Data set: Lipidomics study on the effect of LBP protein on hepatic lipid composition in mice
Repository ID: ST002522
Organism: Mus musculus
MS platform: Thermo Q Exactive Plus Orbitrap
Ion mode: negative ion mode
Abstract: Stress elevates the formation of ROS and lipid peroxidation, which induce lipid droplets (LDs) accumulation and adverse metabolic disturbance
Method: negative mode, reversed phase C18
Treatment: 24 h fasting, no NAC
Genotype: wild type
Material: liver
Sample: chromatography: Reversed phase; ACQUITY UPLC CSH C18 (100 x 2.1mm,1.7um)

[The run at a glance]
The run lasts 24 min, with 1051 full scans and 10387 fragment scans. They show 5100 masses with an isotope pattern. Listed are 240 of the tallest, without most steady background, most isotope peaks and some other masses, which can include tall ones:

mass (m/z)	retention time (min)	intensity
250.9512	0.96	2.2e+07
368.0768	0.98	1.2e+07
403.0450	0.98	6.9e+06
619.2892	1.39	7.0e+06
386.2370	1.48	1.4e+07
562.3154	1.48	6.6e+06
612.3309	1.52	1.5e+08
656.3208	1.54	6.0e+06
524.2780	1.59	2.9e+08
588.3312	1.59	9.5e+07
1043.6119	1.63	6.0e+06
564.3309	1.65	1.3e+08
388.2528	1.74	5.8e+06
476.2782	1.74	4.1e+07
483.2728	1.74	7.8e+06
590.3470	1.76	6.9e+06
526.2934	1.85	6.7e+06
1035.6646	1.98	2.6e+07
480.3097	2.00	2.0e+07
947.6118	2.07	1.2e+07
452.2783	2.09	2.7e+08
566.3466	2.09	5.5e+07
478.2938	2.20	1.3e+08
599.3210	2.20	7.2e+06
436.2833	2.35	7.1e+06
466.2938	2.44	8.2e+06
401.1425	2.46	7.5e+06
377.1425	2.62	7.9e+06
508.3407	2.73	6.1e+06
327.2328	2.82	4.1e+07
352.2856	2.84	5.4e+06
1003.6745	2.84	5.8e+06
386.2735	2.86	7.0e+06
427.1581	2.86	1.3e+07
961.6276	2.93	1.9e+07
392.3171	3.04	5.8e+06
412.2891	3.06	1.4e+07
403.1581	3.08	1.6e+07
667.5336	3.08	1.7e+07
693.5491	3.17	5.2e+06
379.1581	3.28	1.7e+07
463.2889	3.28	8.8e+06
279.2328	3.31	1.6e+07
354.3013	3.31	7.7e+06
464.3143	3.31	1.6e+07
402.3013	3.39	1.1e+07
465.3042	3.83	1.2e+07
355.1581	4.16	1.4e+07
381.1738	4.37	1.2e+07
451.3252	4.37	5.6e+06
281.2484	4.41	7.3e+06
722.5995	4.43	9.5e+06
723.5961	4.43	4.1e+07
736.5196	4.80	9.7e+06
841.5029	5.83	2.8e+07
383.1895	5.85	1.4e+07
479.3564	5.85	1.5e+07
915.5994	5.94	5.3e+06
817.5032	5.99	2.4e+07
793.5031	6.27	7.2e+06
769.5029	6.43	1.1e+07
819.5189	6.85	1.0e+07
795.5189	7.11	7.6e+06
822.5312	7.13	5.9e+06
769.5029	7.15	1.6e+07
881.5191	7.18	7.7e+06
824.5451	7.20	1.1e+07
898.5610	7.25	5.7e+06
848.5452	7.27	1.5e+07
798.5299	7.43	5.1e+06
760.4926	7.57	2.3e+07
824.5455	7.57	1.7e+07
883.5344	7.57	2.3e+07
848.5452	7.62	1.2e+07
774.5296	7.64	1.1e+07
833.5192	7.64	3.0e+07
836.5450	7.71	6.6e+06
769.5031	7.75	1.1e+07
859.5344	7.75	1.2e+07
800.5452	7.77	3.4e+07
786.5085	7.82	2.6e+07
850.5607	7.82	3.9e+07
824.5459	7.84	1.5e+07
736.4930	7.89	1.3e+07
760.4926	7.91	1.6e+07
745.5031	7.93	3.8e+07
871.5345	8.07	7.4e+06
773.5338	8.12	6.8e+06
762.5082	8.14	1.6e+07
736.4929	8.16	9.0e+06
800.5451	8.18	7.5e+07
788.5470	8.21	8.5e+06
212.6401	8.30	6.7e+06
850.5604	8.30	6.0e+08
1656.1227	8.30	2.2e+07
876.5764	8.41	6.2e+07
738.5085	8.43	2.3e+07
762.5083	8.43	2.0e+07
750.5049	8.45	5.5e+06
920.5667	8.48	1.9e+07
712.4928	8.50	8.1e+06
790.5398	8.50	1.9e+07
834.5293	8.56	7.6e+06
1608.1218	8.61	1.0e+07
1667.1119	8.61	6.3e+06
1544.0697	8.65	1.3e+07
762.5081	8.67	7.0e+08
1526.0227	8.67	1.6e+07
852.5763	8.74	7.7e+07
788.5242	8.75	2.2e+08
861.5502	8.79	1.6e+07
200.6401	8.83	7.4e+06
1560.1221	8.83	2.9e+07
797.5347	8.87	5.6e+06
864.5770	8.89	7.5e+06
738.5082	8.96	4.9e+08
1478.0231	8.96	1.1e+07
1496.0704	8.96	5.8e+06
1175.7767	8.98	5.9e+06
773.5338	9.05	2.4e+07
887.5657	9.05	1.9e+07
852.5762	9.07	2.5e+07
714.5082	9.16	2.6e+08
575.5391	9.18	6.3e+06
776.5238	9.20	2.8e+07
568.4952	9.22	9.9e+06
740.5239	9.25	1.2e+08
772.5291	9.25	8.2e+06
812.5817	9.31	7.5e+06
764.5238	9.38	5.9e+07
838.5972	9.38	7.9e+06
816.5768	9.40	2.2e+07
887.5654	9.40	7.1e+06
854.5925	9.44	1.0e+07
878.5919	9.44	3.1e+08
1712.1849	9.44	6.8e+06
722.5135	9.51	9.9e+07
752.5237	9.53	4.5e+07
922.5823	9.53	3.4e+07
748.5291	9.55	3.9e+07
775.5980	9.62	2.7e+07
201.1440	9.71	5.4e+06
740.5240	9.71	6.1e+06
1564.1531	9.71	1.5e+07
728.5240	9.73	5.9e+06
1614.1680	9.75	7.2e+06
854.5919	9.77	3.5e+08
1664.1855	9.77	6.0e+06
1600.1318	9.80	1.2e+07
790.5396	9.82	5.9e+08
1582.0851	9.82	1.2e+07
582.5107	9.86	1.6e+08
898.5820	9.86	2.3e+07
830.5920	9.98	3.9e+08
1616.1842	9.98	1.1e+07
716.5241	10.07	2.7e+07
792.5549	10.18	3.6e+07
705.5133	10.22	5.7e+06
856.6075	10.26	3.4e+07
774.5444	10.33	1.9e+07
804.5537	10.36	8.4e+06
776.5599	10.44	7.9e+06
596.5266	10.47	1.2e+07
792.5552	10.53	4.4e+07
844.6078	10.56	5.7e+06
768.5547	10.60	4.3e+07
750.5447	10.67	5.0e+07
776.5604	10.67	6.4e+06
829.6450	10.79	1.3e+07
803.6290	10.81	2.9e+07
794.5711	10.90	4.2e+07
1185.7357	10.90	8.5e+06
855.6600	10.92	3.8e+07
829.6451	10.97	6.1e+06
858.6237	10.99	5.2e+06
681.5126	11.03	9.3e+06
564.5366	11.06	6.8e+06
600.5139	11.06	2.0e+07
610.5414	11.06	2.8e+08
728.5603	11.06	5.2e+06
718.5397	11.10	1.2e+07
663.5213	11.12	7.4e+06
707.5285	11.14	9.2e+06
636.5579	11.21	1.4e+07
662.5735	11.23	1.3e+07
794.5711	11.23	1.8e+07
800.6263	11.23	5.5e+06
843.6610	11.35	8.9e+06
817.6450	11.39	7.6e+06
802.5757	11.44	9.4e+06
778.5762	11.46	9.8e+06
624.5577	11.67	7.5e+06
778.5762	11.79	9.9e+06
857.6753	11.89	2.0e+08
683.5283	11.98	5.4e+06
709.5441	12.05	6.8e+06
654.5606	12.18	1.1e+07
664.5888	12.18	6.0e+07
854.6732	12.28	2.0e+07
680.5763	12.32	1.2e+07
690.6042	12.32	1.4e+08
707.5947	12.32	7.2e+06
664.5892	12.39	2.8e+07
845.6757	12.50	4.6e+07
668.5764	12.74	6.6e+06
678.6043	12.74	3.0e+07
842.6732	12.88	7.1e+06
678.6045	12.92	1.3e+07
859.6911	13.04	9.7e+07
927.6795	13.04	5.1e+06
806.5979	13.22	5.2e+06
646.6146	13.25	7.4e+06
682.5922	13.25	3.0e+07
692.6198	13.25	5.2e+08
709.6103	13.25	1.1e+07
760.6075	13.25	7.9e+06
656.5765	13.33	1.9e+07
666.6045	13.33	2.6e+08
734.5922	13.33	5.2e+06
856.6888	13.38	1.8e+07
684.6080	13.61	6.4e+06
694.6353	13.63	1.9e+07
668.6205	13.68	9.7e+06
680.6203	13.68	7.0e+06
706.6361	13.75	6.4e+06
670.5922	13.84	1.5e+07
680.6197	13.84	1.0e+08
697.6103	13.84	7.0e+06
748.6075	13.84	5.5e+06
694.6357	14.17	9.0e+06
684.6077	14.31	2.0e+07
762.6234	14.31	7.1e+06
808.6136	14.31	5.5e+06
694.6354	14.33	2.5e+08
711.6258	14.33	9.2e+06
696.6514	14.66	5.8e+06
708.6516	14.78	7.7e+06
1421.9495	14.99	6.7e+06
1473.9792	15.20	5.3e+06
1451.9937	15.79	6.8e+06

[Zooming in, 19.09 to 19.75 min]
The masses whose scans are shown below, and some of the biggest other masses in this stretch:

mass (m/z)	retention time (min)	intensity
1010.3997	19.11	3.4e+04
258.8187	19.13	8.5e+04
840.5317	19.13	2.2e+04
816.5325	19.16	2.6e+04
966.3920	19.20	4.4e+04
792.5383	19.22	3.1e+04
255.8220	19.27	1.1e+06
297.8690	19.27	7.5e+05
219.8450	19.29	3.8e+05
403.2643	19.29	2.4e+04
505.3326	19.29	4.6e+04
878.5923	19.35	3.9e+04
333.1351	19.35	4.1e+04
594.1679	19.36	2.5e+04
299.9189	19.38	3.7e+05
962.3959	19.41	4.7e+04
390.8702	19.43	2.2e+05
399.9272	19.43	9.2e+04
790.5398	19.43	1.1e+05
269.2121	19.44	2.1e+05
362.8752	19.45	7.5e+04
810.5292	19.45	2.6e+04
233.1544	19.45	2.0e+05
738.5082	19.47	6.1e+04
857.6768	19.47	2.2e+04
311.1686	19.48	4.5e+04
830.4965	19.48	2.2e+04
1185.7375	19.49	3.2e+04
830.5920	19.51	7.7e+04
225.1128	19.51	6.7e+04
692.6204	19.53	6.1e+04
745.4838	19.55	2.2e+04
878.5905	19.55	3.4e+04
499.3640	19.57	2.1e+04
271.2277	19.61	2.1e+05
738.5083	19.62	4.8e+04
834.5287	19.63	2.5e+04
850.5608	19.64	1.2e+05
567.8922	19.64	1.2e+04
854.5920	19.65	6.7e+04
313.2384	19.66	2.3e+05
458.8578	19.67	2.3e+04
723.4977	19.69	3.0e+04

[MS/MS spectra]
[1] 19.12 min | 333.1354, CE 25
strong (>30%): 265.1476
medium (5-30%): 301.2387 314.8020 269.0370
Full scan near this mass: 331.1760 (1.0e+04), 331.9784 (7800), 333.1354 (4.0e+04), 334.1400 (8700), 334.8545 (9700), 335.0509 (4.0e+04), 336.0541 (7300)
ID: [M-H+HCOONa]- of C12H26O4S; probably Dodecyl sulfate, CCCCCCCCCCCCOS(=O)(=O)O or a near isomer. This ion alone may not settle the call.
Peak formulas, by exact mass:
265.1476: C12H25O4S- (loss of CHNaO2)

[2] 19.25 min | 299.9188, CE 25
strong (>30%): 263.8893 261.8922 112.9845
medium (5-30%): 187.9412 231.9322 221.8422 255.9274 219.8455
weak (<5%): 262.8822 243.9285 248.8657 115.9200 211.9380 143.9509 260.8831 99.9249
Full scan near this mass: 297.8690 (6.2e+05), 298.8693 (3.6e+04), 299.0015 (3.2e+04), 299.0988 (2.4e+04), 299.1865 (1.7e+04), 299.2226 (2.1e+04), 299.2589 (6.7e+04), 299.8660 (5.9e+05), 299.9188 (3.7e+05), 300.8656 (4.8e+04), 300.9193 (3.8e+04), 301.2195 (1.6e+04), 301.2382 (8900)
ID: Reads as inorganic or metal-containing ion. The spectrum may be mixed.

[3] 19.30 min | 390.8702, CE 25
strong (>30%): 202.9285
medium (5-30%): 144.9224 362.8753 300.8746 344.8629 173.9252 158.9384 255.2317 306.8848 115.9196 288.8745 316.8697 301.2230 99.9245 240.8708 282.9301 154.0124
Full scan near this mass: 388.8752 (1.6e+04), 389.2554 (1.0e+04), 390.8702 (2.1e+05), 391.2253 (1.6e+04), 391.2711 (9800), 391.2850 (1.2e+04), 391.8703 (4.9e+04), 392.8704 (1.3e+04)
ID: Reads as inorganic or metal-containing ion.

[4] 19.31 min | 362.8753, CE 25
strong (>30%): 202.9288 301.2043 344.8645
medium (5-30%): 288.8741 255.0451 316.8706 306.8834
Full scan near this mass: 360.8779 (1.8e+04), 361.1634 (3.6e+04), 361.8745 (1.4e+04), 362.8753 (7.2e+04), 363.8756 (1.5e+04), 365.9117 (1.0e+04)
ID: Reads as inorganic or metal-containing ion.

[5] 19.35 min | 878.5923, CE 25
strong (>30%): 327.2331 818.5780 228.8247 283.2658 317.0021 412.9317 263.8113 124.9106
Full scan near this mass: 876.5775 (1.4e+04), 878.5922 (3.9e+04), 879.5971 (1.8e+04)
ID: Likely the lipid PC 40:6 (C48H84NO8P, [M+HCOO]-).

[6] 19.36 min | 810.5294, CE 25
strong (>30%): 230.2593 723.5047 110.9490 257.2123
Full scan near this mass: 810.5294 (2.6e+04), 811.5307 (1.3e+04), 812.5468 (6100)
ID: Ion formula C44H77NO10P-; adduct and structure open. Some main peaks are unassigned, so the spectrum may be mixed.

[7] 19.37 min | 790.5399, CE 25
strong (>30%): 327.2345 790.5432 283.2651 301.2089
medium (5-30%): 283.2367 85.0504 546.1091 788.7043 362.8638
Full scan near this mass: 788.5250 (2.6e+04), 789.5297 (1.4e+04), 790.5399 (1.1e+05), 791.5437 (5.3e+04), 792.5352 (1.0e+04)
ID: Ion formula C45H77NO8P-; adduct and structure open.

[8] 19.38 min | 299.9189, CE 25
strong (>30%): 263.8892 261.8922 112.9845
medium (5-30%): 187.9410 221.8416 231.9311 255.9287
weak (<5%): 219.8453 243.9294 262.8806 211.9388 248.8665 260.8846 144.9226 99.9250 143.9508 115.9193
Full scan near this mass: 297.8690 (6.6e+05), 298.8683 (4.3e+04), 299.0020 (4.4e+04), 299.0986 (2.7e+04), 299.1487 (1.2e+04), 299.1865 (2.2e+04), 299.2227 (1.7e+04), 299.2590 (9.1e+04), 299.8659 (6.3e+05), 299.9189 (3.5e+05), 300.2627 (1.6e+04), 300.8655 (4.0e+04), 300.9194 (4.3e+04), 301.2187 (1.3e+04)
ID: Reads as inorganic or metal-containing ion. The spectrum may be mixed.

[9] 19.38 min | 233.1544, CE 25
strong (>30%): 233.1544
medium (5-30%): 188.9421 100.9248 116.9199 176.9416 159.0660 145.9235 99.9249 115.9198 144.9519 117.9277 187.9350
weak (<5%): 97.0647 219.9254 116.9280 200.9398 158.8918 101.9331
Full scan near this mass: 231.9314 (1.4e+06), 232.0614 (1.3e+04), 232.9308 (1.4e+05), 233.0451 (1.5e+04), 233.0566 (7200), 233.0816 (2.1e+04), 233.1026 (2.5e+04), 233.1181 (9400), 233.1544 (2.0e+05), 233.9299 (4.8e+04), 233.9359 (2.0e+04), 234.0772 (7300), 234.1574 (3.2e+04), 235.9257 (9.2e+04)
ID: Reads as inorganic or metal-containing ion. The spectrum may be mixed.

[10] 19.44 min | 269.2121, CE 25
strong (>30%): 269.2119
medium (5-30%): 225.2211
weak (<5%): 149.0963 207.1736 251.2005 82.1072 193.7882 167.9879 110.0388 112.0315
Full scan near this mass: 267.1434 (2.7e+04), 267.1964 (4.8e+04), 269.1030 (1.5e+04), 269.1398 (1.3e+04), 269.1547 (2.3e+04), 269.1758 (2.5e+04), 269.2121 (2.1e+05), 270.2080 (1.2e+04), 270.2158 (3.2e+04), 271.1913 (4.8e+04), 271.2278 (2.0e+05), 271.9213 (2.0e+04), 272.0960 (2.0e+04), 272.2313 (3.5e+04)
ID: Tentative composition C16H29O3-.

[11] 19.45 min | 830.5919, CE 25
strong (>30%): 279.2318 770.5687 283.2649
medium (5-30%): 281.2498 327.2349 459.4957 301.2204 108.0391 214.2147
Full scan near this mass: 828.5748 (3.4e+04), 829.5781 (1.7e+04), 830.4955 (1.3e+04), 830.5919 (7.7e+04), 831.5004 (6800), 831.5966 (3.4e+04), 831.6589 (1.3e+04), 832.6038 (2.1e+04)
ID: Lipid: PC 36:2 (C44H84NO8P, [M+HCOO]-).
Peak formulas, by exact mass:
279.2318: C18H31O2-
283.2649: C18H35O2-
770.5687: C43H81NO8P- (loss of C2H4O2)

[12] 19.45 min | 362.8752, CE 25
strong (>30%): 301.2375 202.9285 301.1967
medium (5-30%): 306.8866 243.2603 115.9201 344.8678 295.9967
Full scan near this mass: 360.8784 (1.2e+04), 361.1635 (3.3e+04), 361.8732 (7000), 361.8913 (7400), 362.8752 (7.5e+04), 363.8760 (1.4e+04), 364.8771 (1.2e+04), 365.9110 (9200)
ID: Reads as inorganic or metal-containing ion.

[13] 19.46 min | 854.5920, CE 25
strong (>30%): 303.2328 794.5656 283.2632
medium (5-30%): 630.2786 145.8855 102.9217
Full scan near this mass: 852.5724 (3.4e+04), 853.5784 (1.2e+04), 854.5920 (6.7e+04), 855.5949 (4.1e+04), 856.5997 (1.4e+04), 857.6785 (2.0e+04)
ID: Fragments are those of a phosphatidylcholine. Mass fits PC 18:0_20:4, C46H84NO8P, as [M+HCOO]-. Chain lengths come from the fragments; sn-positions and double-bond positions are open.
Peak formulas, by exact mass:
283.2632: C18H35O2-
303.2328: C20H31O2-

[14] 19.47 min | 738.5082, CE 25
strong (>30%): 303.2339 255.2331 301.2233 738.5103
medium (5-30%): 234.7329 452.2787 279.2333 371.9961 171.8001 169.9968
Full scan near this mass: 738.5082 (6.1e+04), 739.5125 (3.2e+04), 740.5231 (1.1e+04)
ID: Likely formula C41H74NO8P ([M-H]-, ion C41H73NO8P-). Class: Glycerophospholipids.
Peak formulas, by exact mass:
255.2331: C16H31O2-
279.2333: C18H31O2-
452.2787: C21H43NO7P-
738.5103: precursor

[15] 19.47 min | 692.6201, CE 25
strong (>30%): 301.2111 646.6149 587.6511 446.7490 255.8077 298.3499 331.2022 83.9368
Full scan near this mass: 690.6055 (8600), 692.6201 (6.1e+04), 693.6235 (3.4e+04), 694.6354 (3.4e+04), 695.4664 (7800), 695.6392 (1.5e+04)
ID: Tentative composition C43H82NO5-. Some main peaks are unassigned, so the spectrum may be mixed.

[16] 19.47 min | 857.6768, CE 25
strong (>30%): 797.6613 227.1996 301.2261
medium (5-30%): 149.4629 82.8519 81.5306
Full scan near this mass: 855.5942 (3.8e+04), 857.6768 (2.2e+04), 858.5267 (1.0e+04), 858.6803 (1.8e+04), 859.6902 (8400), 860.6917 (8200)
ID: Tentative composition C48H94N2O8P-.

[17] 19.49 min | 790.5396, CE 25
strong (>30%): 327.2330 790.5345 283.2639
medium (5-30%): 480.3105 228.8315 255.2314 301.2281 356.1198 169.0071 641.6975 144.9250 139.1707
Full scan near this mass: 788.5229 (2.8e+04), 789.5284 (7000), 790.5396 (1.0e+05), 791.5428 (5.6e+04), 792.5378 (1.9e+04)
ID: Likely formula C45H78NO8P ([M-H]-, ion C45H77NO8P-).
Peak formulas, by exact mass:
283.2639: C18H35O2-
327.2330: C22H31O2-
790.5345: precursor

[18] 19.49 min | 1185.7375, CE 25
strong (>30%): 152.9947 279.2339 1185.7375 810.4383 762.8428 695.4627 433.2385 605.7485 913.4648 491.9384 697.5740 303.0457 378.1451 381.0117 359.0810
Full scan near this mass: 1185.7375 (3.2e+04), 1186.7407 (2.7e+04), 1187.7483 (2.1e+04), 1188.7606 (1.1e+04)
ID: Tentative composition C63H111O16P2-. A better scan would help confirm this.

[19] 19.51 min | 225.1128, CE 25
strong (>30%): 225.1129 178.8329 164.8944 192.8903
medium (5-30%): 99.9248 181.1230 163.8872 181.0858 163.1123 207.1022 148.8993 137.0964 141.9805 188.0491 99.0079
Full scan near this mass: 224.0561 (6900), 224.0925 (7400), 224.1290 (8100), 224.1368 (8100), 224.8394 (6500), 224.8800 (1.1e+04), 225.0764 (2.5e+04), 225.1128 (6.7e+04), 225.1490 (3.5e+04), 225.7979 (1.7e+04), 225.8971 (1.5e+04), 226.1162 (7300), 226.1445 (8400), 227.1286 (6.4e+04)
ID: Precursor loses CO2 to 181.1230. No formula scored well. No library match. The spectrum may be mixed.

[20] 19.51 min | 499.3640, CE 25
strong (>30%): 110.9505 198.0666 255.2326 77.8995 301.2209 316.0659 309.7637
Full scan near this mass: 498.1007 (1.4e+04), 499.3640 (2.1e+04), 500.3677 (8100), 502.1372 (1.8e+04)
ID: Ion formula C28H51O7-; adduct and structure open. A better scan would help confirm this. Some main peaks are unassigned, so the spectrum may be mixed.

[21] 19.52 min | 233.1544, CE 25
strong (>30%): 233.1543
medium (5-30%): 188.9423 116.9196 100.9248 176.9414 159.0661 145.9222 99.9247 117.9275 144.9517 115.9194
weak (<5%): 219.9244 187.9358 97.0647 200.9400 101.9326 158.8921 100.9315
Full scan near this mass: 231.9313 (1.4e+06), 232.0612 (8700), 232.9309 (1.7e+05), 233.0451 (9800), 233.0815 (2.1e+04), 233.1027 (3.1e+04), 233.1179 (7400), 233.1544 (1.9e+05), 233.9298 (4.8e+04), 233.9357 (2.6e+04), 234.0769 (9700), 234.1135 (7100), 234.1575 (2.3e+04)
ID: Reads as inorganic or metal-containing ion. The spectrum may be mixed.

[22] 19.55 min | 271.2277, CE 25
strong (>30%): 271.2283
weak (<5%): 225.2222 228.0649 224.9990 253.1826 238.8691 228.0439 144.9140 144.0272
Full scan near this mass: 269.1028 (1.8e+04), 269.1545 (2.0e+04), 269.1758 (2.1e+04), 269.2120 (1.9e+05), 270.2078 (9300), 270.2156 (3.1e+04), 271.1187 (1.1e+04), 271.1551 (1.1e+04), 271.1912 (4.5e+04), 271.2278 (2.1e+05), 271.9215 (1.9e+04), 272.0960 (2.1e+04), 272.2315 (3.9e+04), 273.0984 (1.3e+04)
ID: Tentative composition C16H31O3-.

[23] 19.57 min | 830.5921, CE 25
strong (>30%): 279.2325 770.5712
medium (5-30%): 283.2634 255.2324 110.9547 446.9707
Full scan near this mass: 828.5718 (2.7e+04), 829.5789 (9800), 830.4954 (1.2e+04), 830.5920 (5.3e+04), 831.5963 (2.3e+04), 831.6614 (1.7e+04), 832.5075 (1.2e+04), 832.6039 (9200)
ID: Level 3: PC 18:0_18:2 | C44H84NO8P | [M+HCOO]-. Chain lengths come from the fragments; sn-positions and double-bond positions are open.
Peak formulas, by exact mass:
255.2324: C16H31O2-
279.2325: C18H31O2-
283.2634: C18H35O2-
770.5712: C43H81NO8P- (loss of C2H4O2)

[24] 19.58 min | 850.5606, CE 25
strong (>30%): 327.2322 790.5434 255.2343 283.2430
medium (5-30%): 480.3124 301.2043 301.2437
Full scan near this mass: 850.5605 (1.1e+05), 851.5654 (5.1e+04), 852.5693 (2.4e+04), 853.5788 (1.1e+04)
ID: Level 3: PC 16:0_22:6 | C46H80NO8P | [M+HCOO]-. Chain lengths come from the fragments; sn-positions and double-bond positions are open.
Peak formulas, by exact mass:
283.2430: C21H31-
301.2043: C19H27NO2-•
327.2322: C22H31O2-
480.3124: C30H42NO4-

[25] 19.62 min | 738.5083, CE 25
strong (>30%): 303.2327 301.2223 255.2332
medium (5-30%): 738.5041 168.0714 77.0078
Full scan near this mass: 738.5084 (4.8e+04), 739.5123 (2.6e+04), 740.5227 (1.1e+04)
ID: Likely formula C41H74NO8P ([M-H]-, ion C41H73NO8P-).
Peak formulas, by exact mass:
255.2332: C16H31O2-
303.2327: C20H31O2-
738.5041: precursor

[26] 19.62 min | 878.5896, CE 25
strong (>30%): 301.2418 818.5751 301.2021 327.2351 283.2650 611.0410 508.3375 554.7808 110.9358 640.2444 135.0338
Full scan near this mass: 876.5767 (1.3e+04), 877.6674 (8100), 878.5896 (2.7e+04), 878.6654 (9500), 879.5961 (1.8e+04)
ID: Ion formula C49H85NO10P-; adduct and structure open. A better scan would help confirm this.

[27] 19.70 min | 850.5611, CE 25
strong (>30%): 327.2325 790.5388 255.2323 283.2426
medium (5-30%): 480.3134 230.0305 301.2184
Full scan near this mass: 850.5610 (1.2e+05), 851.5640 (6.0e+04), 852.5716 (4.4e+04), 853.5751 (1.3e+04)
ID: phosphatidylcholine; PC 16:0_22:6; C46H80NO8P; [M+HCOO]-.
Peak formulas, by exact mass:
230.0305: C8H8NO7-
255.2323: C16H31O2-
283.2426: C21H31-
327.2325: C22H31O2-
790.5388: C45H77NO8P- (loss of C2H4O2)

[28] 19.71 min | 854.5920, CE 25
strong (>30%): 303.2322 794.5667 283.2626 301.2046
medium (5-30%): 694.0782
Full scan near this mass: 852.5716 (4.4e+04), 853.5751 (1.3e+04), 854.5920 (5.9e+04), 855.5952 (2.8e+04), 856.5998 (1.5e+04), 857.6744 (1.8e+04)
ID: phosphatidylcholine; PC 18:0_20:4; C46H84NO8P; [M+HCOO]-.
Peak formulas, by exact mass:
301.2046: C19H27NO2-•
303.2322: C20H31O2-

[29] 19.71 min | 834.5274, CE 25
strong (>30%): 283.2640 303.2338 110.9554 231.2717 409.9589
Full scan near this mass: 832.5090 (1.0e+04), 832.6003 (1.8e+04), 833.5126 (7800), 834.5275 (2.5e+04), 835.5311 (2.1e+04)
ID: Tentative composition C46H77NO10P-. A better scan would help confirm this.
Peak formulas, by exact mass:
283.2640: C18H35O2-

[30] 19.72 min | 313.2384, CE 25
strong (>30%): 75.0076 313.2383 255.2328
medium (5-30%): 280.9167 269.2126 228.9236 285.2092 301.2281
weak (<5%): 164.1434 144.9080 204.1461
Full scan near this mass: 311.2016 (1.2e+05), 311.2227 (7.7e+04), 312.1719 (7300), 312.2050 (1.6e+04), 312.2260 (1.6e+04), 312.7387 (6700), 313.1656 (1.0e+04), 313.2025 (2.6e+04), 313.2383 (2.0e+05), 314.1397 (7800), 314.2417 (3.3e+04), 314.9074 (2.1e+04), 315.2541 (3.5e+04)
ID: Likely formula C18H34O4 ([M-H]-, ion C18H33O4-).

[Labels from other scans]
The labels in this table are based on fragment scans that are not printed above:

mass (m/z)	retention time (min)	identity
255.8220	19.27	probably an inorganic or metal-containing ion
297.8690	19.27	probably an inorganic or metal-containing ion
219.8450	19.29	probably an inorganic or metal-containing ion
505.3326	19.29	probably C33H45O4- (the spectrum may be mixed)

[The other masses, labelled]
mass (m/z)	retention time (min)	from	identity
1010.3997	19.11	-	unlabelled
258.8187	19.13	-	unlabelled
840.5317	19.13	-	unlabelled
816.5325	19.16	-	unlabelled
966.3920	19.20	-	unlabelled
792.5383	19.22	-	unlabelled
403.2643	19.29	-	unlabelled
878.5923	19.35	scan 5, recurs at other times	likely PC 40:6, C48H84NO8P [M+HCOO]- (perhaps background, or a peak's tail)
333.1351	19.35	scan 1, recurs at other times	likely Dodecyl sulfate or an isomer, C12H26O4S [M-H+HCOONa]-, usually a lab contaminant (perhaps background, or a peak's tail)
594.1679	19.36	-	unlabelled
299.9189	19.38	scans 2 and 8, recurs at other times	probably an inorganic or metal-containing ion (perhaps background, or a peak's tail)
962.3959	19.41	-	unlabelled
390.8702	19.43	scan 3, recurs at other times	probably an inorganic or metal-containing ion (perhaps background, or a peak's tail)
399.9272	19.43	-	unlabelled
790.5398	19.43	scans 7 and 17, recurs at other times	probably C45H78NO8P [M-H]- (perhaps background, or a peak's tail)
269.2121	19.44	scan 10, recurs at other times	tentatively C16H29O3- (perhaps background, or a peak's tail)
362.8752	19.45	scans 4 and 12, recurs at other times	probably an inorganic or metal-containing ion (perhaps background, or a peak's tail)
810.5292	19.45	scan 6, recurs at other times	probably C44H77NO10P- (the spectrum may be mixed) (perhaps background, or a peak's tail)
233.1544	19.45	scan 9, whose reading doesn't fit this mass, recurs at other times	unlabelled (perhaps background, or a peak's tail)
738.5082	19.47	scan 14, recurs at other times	probably C41H74NO8P [M-H]- (perhaps background, or a peak's tail)
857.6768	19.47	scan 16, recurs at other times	tentatively C48H94N2O8P- (perhaps background, or a peak's tail)
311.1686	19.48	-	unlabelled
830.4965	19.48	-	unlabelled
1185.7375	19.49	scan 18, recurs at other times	tentatively C63H111O16P2- (perhaps background, or a peak's tail)
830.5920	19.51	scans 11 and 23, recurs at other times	PC 36:2, C44H84NO8P [M+HCOO]- (perhaps background, or a peak's tail)
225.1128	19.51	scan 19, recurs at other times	unlabelled (perhaps background, or a peak's tail)
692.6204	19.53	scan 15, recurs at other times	tentatively C43H82NO5- (the spectrum may be mixed) (perhaps background, or a peak's tail)
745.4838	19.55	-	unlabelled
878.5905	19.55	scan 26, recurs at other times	probably C49H85NO10P- (perhaps background, or a peak's tail)
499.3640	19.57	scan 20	probably C28H51O7- (the spectrum may be mixed)
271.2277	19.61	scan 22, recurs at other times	tentatively C16H31O3- (perhaps background, or a peak's tail)
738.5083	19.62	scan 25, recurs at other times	probably C41H74NO8P [M-H]- (perhaps background, or a peak's tail)
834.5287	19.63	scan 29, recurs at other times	tentatively C46H77NO10P- (perhaps background, or a peak's tail)
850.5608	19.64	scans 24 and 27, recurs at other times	PC 16:0_22:6, C46H80NO8P [M+HCOO]- (perhaps background, or a peak's tail)
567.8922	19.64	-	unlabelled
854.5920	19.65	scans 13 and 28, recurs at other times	PC 18:0_20:4, C46H84NO8P [M+HCOO]- (perhaps background, or a peak's tail)
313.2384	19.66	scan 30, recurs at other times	probably C18H34O4 [M-H]- (perhaps background, or a peak's tail)
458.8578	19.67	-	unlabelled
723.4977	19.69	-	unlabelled